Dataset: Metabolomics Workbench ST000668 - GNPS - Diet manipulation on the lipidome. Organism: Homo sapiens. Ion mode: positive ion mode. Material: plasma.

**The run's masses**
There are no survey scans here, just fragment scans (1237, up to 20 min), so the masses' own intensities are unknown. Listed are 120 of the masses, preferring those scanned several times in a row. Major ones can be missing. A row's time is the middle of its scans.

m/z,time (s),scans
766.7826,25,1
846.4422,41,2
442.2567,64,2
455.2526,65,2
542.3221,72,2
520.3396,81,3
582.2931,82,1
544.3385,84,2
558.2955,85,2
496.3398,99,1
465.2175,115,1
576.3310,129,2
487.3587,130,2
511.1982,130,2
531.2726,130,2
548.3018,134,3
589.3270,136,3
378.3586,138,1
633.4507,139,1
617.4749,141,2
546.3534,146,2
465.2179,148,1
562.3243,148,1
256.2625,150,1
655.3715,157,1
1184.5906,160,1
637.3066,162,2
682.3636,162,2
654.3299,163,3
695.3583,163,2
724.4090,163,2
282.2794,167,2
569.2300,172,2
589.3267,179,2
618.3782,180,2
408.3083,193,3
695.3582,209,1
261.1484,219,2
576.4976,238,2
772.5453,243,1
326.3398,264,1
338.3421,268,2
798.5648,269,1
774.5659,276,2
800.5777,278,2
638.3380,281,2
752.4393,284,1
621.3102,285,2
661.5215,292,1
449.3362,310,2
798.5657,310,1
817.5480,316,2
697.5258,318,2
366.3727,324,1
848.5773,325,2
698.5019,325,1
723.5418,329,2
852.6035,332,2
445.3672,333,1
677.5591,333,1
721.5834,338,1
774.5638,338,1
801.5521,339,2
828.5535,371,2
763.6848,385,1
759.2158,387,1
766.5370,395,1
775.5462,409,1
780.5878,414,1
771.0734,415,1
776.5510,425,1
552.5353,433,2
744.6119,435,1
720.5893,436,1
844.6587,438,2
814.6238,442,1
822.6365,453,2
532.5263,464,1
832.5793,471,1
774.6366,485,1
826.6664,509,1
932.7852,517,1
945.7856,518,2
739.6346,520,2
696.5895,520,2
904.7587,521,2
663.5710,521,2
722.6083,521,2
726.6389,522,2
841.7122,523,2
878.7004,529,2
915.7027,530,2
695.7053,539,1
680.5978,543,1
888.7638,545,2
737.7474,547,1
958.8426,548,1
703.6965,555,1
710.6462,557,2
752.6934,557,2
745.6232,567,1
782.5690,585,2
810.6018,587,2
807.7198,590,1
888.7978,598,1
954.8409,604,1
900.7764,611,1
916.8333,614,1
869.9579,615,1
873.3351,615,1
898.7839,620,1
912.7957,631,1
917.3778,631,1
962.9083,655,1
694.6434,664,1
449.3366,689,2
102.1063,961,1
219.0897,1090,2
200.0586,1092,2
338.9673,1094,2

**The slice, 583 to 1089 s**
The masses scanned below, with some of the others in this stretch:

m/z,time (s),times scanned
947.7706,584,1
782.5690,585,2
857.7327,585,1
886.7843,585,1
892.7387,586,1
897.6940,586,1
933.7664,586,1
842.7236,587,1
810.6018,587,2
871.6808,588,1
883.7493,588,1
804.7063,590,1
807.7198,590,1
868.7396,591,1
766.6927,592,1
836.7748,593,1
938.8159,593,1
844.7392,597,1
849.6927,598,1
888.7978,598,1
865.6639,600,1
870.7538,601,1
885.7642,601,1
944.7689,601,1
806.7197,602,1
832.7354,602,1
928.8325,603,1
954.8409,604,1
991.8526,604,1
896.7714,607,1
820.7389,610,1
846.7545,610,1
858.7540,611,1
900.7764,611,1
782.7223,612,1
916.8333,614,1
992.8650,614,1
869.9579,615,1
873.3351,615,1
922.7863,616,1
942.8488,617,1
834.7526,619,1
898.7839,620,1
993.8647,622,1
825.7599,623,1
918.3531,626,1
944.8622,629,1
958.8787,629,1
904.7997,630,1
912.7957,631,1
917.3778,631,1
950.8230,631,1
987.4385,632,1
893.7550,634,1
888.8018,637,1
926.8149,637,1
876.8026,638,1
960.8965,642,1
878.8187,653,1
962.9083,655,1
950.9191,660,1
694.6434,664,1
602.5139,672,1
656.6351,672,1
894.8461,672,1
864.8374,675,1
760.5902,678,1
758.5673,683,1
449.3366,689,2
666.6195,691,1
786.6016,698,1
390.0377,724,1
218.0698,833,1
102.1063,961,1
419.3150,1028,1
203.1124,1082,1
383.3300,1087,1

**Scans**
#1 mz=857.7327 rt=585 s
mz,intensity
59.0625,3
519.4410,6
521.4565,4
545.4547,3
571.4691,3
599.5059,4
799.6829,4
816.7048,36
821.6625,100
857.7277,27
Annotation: Tentative composition C53H97N2O6+. This ion alone may not settle the call. Some main peaks are unassigned, so the spectrum may be mixed.

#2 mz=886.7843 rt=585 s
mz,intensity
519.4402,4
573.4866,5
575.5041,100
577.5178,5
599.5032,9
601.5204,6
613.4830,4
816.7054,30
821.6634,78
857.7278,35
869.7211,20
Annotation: Ion formula C56H104NO6+; adduct and structure open.

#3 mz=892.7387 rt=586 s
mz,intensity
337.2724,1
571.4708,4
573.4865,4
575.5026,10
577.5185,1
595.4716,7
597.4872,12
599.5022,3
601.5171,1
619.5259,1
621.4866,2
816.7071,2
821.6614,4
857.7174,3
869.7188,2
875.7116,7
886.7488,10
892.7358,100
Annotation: [M+NH4]+ of TG 54:8, C57H94O6 (rule-based lipid annotation). Sum composition; the individual chains are not resolved.
Annotated peaks: m/z 337.2724 C21H37O3+; m/z 571.4708 C37H63O4+; m/z 573.4865 C37H65O4+; m/z 575.5026 C37H67O4+; m/z 577.5185 C37H69O4+; m/z 595.4716 C39H63O4+; m/z 597.4872 C39H65O4+; m/z 599.5022 C39H67O4+; m/z 601.5171 C39H69O4+; m/z 619.5259 C39H71O5+; m/z 621.4866 C41H65O4+; m/z 816.7071 C51H94NO6+ (loss of C6H4); m/z 821.6614 C53H89O6+ (loss of C4H9N); m/z 875.7116 C57H95O6+ (loss of NH3); m/z 892.7358 C57H98NO6+ (precursor)

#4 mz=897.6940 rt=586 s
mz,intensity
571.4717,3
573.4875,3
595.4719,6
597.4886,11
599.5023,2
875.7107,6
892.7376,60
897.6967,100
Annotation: Comes out with scan 3, and together they fit one molecule, C57H94O6, as [M+NH4]+ there and [M+Na]+ here. That would make the ion C57H94NaO6+.

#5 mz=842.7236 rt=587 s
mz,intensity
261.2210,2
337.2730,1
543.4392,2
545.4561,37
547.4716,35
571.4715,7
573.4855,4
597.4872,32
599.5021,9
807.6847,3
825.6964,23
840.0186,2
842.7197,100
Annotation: Lipid: TG 50:5 (C53H92O6, [M+NH4]+).
Annotated peaks: m/z 261.2210 C18H29O+; m/z 543.4392 C35H59O4+; m/z 545.4561 C35H61O4+; m/z 547.4716 C35H63O4+; m/z 571.4715 C37H63O4+; m/z 573.4855 C37H65O4+; m/z 597.4872 C39H65O4+; m/z 599.5021 C39H67O4+; m/z 807.6847 C53H91O5+ (loss of H2O + NH3); m/z 825.6964 C53H93O6+ (loss of NH3); m/z 842.7197 C53H96NO6+ (precursor)

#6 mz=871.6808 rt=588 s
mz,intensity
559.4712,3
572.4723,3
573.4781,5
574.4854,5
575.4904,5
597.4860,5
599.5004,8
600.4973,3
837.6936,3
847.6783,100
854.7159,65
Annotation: Tentative composition C55H92NaO6+.

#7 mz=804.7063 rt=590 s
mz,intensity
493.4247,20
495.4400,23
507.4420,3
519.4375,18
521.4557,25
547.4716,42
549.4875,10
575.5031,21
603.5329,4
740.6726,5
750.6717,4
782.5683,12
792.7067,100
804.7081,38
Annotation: Ion formula C50H94NO6+; adduct and structure open. Class: Glycerolipids.
Annotated peaks: m/z 493.4247 C31H57O4+; m/z 495.4400 C31H59O4+; m/z 519.4375 C33H59O4+; m/z 521.4557 C33H61O4+; m/z 547.4716 C35H63O4+; m/z 549.4875 C35H65O4+; m/z 575.5031 C37H67O4+; m/z 740.6726 C45H90NO6+ (loss of C5H4); m/z 804.7081 C50H94NO6+ (precursor)

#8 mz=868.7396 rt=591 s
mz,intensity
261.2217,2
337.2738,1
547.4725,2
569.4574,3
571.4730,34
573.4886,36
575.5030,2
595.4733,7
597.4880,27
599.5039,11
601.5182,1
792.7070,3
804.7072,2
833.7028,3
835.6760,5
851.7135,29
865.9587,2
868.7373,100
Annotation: Lipid: TG 52:6 (C55H94O6, [M+NH4]+).
Annotated peaks: m/z 261.2217 C18H29O+; m/z 337.2738 C21H37O3+; m/z 547.4725 C35H63O4+; m/z 569.4574 C37H61O4+; m/z 571.4730 C37H63O4+; m/z 573.4886 C37H65O4+; m/z 575.5030 C37H67O4+; m/z 595.4733 C39H63O4+; m/z 597.4880 C39H65O4+; m/z 599.5039 C39H67O4+; m/z 792.7070 C49H94NO6+ (loss of C6H4); m/z 804.7072 C50H94NO6+ (loss of C5H4); m/z 833.7028 C55H93O5+ (loss of H2O + NH3); m/z 851.7135 C55H95O6+ (loss of NH3); m/z 868.7373 C55H98NO6+ (precursor)

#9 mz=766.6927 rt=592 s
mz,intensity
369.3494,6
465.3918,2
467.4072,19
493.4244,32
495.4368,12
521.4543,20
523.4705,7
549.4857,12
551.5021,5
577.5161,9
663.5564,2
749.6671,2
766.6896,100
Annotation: [M+NH4]+ of TG 44:1, C47H88O6 (rule-based lipid annotation).
Annotated peaks: m/z 369.3494 C27H45+; m/z 465.3918 C29H53O4+; m/z 467.4072 C29H55O4+; m/z 493.4244 C31H57O4+; m/z 521.4543 C33H61O4+; m/z 523.4705 C33H63O4+; m/z 549.4857 C35H65O4+; m/z 551.5021 C35H67O4+; m/z 577.5161 C37H69O4+; m/z 749.6671 C47H89O6+ (loss of NH3); m/z 766.6896 C47H92NO6+ (precursor)

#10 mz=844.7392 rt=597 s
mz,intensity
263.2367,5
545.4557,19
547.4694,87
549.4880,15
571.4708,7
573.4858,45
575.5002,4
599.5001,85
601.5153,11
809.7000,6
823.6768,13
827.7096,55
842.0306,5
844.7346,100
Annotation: [M+NH4]+ of TG 50:4, C53H94O6 (rule-based lipid annotation).
Annotated peaks: m/z 263.2367 C18H31O+; m/z 545.4557 C35H61O4+; m/z 547.4694 C35H63O4+; m/z 549.4880 C35H65O4+; m/z 571.4708 C37H63O4+; m/z 573.4858 C37H65O4+; m/z 575.5002 C37H67O4+; m/z 599.5001 C39H67O4+; m/z 601.5153 C39H69O4+; m/z 809.7000 C53H93O5+ (loss of H2O + NH3); m/z 827.7096 C53H95O6+ (loss of NH3); m/z 844.7346 C53H98NO6+ (precursor)

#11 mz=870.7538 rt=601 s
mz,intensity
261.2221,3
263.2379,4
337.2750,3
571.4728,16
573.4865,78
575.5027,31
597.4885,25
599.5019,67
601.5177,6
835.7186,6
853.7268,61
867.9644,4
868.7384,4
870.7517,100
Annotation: Level 3: TG 52:5 | C55H96O6 | [M+NH4]+.
Annotated peaks: m/z 261.2221 C18H29O+; m/z 263.2379 C18H31O+; m/z 571.4728 C37H63O4+; m/z 573.4865 C37H65O4+; m/z 575.5027 C37H67O4+; m/z 597.4885 C39H65O4+; m/z 599.5019 C39H67O4+; m/z 601.5177 C39H69O4+; m/z 835.7186 C55H95O5+ (loss of H2O + NH3); m/z 853.7268 C55H97O6+ (loss of NH3); m/z 870.7517 C55H100NO6+ (precursor)

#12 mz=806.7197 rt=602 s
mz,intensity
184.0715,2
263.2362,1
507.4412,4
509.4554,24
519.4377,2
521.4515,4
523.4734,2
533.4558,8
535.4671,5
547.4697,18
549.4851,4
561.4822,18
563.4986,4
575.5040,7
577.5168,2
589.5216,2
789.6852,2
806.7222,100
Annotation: Level 3: TG 47:2 | C50H92O6 | [M+NH4]+.
Annotated peaks: m/z 263.2362 C18H31O+; m/z 507.4412 C32H59O4+; m/z 509.4554 C32H61O4+; m/z 519.4377 C33H59O4+; m/z 523.4734 C33H63O4+; m/z 533.4558 C34H61O4+; m/z 547.4697 C35H63O4+; m/z 549.4851 C35H65O4+; m/z 575.5040 C37H67O4+; m/z 577.5168 C37H69O4+; m/z 589.5216 C38H69O4+; m/z 806.7222 C50H96NO6+ (precursor)

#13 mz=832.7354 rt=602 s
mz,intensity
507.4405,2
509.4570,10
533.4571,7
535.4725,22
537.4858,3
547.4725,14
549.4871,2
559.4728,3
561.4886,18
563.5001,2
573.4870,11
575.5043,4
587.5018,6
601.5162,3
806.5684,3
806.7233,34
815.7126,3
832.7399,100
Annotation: Ion formula C52H98NO6+; adduct and structure open. Class: Glycerolipids.
Annotated peaks: m/z 507.4405 C32H59O4+; m/z 509.4570 C32H61O4+; m/z 533.4571 C34H61O4+; m/z 535.4725 C34H63O4+; m/z 537.4858 C34H65O4+; m/z 547.4725 C35H63O4+; m/z 549.4871 C35H65O4+; m/z 559.4728 C36H63O4+; m/z 561.4886 C36H65O4+; m/z 563.5001 C36H67O4+; m/z 573.4870 C37H65O4+; m/z 575.5043 C37H67O4+; m/z 587.5018 C38H67O4+; m/z 601.5162 C39H69O4+; m/z 806.7233 C50H96NO6+ (loss of C2H2); m/z 815.7126 C52H95O6+ (loss of NH3); m/z 832.7399 C52H98NO6+ (precursor)

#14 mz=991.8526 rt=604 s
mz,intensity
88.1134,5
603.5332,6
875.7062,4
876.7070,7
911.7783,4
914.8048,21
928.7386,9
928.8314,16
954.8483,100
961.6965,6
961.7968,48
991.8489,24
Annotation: Tentative composition C64H112NO6+. What was isolated is the M+1 isotope of that ion.

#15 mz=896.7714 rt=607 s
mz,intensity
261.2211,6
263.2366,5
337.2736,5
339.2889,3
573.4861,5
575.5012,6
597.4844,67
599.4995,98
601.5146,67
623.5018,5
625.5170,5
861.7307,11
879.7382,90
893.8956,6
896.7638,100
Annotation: Lipid: TG 54:6 (C57H98O6, [M+NH4]+). Sum composition; the individual chains are not resolved.
Annotated peaks: m/z 261.2211 C18H29O+; m/z 263.2366 C18H31O+; m/z 337.2736 C21H37O3+; m/z 573.4861 C37H65O4+; m/z 575.5012 C37H67O4+; m/z 597.4844 C39H65O4+; m/z 599.4995 C39H67O4+; m/z 623.5018 C41H67O4+; m/z 625.5170 C41H69O4+; m/z 861.7307 C57H97O5+ (loss of H2O + NH3); m/z 879.7382 C57H99O6+ (loss of NH3); m/z 896.7638 C57H102NO6+ (precursor)

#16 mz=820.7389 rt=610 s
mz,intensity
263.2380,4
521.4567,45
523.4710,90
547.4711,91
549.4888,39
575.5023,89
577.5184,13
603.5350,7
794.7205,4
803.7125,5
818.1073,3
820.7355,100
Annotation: Level 3: TG 48:2 | C51H94O6 | [M+NH4]+.
Annotated peaks: m/z 521.4567 C33H61O4+; m/z 523.4710 C33H63O4+; m/z 547.4711 C35H63O4+; m/z 549.4888 C35H65O4+; m/z 575.5023 C37H67O4+; m/z 577.5184 C37H69O4+; m/z 603.5350 C39H71O4+; m/z 794.7205 C49H96NO6+ (loss of C2H2); m/z 803.7125 C51H95O6+ (loss of NH3); m/z 820.7355 C51H98NO6+ (precursor)

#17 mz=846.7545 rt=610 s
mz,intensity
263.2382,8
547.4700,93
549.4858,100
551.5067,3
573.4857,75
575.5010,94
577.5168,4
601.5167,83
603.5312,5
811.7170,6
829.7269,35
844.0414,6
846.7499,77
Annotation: Lipid: TG 50:3 (C53H96O6, [M+NH4]+).
Annotated peaks: m/z 263.2382 C18H31O+; m/z 547.4700 C35H63O4+; m/z 549.4858 C35H65O4+; m/z 573.4857 C37H65O4+; m/z 575.5010 C37H67O4+; m/z 577.5168 C37H69O4+; m/z 601.5167 C39H69O4+; m/z 603.5312 C39H71O4+; m/z 811.7170 C53H95O5+ (loss of H2O + NH3); m/z 829.7269 C53H97O6+ (loss of NH3); m/z 846.7499 C53H100NO6+ (precursor)

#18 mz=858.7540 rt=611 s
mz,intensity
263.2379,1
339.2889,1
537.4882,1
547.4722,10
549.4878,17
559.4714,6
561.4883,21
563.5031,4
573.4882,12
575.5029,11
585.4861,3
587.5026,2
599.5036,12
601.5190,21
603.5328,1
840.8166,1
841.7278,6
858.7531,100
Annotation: Lipid: TG 51:4 (C54H96O6, [M+NH4]+).
Annotated peaks: m/z 263.2379 C18H31O+; m/z 339.2889 C21H39O3+; m/z 537.4882 C34H65O4+; m/z 547.4722 C35H63O4+; m/z 549.4878 C35H65O4+; m/z 559.4714 C36H63O4+; m/z 561.4883 C36H65O4+; m/z 563.5031 C36H67O4+; m/z 573.4882 C37H65O4+; m/z 575.5029 C37H67O4+; m/z 585.4861 C38H65O4+; m/z 587.5026 C38H67O4+; m/z 599.5036 C39H67O4+; m/z 601.5190 C39H69O4+; m/z 603.5328 C39H71O4+; m/z 841.7278 C54H97O6+ (loss of NH3); m/z 858.7531 C54H100NO6+ (precursor)

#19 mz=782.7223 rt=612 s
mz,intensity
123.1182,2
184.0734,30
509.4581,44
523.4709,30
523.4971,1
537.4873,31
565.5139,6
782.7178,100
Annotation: [M+NH4]+ of TG 45:0, C48H92O6 (rule-based lipid annotation). Sum composition; the individual chains are not resolved.
Annotated peaks: m/z 509.4581 C32H61O4+; m/z 523.4709 C33H63O4+; m/z 537.4873 C34H65O4+; m/z 782.7178 C48H96NO6+ (precursor)

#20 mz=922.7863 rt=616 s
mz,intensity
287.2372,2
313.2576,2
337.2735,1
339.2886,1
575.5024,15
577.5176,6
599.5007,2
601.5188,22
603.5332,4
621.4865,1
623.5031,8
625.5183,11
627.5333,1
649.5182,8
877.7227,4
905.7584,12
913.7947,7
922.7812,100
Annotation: triacylglycerol; TG 56:7; C59H100O6; [M+NH4]+.
Annotated peaks: m/z 287.2372 C20H31O+; m/z 337.2735 C21H37O3+; m/z 339.2886 C21H39O3+; m/z 575.5024 C37H67O4+; m/z 577.5176 C37H69O4+; m/z 599.5007 C39H67O4+; m/z 601.5188 C39H69O4+; m/z 603.5332 C39H71O4+; m/z 621.4865 C41H65O4+; m/z 623.5031 C41H67O4+; m/z 625.5183 C41H69O4+; m/z 627.5333 C41H71O4+; m/z 649.5182 C43H69O4+; m/z 877.7227 C57H97O6+ (loss of C2H7N); m/z 905.7584 C59H101O6+ (loss of NH3); m/z 922.7812 C59H104NO6+ (precursor)

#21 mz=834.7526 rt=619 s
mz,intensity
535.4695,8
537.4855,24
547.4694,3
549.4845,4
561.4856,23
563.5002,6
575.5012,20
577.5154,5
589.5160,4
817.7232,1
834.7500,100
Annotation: Lipid: TG 49:2 (C52H96O6, [M+NH4]+).
Annotated peaks: m/z 535.4695 C34H63O4+; m/z 537.4855 C34H65O4+; m/z 547.4694 C35H63O4+; m/z 549.4845 C35H65O4+; m/z 561.4856 C36H65O4+; m/z 563.5002 C36H67O4+; m/z 575.5012 C37H67O4+; m/z 577.5154 C37H69O4+; m/z 589.5160 C38H69O4+; m/z 834.7500 C52H100NO6+ (precursor)

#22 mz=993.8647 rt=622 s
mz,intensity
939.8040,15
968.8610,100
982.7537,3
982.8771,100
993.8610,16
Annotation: Tentative composition C64H114NO6+. What was isolated is the M+1 isotope of that ion.

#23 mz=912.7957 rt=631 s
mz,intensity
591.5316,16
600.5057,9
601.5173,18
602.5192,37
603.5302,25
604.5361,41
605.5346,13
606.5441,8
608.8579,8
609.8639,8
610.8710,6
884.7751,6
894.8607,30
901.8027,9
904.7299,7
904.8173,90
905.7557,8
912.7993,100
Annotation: Tentative composition C58H106NO6+. This scan alone may not settle the call.

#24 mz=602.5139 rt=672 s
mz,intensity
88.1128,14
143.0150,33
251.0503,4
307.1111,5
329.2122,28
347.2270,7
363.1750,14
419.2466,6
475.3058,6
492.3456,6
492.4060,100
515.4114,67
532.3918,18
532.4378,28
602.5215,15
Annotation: Tentative composition C38H68NO4+.
Annotated peaks: m/z 88.1128 C5H14N+; m/z 329.2122 C21H29O3+; m/z 492.4060 C30H54NO4+; m/z 515.4114 C33H55O4+ (loss of C5H13N); m/z 532.4378 C33H58NO4+ (loss of C5H10)

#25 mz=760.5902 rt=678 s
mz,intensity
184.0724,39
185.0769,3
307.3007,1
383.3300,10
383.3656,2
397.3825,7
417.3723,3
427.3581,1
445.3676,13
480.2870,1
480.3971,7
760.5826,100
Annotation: A weak lead: PC 34:1, C42H82NO8P, [M+H]+. This scan alone may not settle the call.
Annotated peaks: m/z 184.0724 C5H15NO4P+; m/z 383.3300 C27H43O+; m/z 397.3825 C29H49+; m/z 417.3723 C28H49O2+; m/z 760.5826 C42H83NO8P+ (precursor)

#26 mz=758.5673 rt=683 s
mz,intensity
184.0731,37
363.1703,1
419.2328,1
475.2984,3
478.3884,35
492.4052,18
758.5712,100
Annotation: [M+H]+ of PC 34:2, C42H80NO8P (rule-based lipid annotation). Sum composition; the individual chains are not resolved.
Annotated peaks: m/z 184.0731 C5H15NO4P+; m/z 478.3884 C29H52NO4+; m/z 492.4052 C30H54NO4+; m/z 758.5712 C42H81NO8P+ (precursor)

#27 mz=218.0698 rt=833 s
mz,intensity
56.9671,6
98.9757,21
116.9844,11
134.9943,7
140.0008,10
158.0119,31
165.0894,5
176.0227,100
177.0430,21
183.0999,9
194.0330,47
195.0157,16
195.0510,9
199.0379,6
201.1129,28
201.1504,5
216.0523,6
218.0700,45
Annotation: Likely calcium adduct ion: CaC7H16NO4+.

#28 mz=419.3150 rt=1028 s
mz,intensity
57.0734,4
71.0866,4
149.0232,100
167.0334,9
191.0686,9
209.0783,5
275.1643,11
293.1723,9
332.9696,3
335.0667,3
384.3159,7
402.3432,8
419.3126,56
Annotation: Tentative composition C26H43O4+. The call may need more than this one scan.
Annotated peaks: m/z 149.0232 C8H5O3+; m/z 167.0334 C8H7O4+; m/z 275.1643 C17H23O3+; m/z 419.3126 C26H43O4+ (precursor)

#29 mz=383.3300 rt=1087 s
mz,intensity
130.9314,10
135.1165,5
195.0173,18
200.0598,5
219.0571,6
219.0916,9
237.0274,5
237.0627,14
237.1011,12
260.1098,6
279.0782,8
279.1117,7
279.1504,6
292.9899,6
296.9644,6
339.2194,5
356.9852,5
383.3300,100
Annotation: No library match. Formula: undetermined. Fragments with one fitting formula: 135.1165 C10H15+.

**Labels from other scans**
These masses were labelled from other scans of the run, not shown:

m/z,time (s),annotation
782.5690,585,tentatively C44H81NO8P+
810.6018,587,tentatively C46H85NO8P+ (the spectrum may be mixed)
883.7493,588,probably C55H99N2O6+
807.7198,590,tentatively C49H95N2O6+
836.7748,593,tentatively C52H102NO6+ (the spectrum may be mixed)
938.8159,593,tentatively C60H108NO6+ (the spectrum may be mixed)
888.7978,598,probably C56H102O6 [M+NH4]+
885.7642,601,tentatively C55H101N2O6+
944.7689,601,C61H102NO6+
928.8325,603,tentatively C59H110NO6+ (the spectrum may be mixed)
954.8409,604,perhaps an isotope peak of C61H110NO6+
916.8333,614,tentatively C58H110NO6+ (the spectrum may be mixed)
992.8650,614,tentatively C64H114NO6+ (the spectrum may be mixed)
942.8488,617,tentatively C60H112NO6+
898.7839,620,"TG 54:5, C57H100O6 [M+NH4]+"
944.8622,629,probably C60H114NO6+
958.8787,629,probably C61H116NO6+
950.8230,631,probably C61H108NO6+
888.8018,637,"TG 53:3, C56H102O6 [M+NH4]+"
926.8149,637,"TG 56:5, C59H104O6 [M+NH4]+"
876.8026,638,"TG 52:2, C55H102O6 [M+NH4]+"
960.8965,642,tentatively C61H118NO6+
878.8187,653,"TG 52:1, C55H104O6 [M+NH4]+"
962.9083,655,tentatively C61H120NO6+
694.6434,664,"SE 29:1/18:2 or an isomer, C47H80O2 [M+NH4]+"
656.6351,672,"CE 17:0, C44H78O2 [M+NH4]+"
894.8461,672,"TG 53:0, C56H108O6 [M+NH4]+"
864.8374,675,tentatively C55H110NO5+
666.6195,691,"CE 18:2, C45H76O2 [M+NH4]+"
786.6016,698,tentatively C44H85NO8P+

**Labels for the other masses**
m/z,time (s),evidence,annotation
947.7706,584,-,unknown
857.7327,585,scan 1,tentatively C53H97N2O6+ (the spectrum may be mixed)
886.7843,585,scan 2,probably C56H104NO6+
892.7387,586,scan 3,"TG 54:8, C57H94O6 [M+NH4]+"
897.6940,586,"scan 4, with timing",probably [M+Na]+ of the molecule that gives 892.7387 (TG 54:8)
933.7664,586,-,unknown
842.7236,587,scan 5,"TG 50:5, C53H92O6 [M+NH4]+"
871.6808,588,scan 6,tentatively C55H92NaO6+
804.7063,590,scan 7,C50H94NO6+
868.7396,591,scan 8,"TG 52:6, C55H94O6 [M+NH4]+"
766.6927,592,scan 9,"TG 44:1, C47H88O6 [M+NH4]+"
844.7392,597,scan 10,"TG 50:4, C53H94O6 [M+NH4]+"
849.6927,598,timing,probably [M+Na]+ of the molecule that gives 844.7392 (TG 50:4)
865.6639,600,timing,probably [M+K]+ of the molecule that gives 844.7392 (TG 50:4)
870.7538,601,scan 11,"TG 52:5, C55H96O6 [M+NH4]+"
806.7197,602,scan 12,"TG 47:2, C50H92O6 [M+NH4]+"
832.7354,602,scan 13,C52H98NO6+
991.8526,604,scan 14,perhaps an isotope peak of C64H112NO6+
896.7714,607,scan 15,"TG 54:6, C57H98O6 [M+NH4]+"
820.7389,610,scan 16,"TG 48:2, C51H94O6 [M+NH4]+"
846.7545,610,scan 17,"TG 50:3, C53H96O6 [M+NH4]+"
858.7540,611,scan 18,"TG 51:4, C54H96O6 [M+NH4]+"
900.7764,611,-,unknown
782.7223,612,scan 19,"TG 45:0, C48H92O6 [M+NH4]+"
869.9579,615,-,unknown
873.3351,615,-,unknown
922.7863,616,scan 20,"TG 56:7, C59H100O6 [M+NH4]+"
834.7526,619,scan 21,"TG 49:2, C52H96O6 [M+NH4]+"
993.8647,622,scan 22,perhaps an isotope peak of C64H114NO6+
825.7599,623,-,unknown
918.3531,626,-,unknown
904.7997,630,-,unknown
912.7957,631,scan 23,tentatively C58H106NO6+
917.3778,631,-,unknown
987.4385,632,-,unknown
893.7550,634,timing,probably [M+Na]+ of the molecule that gives 888.8018 (TG 53:3)
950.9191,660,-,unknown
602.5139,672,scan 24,tentatively C38H68NO4+
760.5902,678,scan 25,"tentatively PC 34:1, C42H82NO8P [M+H]+"
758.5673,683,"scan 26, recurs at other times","PC 34:2, C42H80NO8P [M+H]+ (perhaps background, or a peak's tail)"
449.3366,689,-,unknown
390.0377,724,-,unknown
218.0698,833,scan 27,probably a calcium adduct ion
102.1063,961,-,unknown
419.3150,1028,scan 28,tentatively C26H43O4+
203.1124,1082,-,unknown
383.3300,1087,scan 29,unknown

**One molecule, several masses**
- At 586 s, 2 masses probably come from one molecule, TG 54:8 (C57H94O6): 892.7387 [M+NH4]+ and 897.6940 [M+Na]+.
- At 597 s, 3 masses probably come from one molecule, TG 50:4 (C53H94O6): 844.7392 [M+NH4]+, 849.6927 [M+Na]+ and 865.6639 [M+K]+.
- At 637 s, 2 masses probably come from one molecule, TG 53:3 (C56H102O6): 888.8018 [M+NH4]+ and 893.7550 [M+Na]+.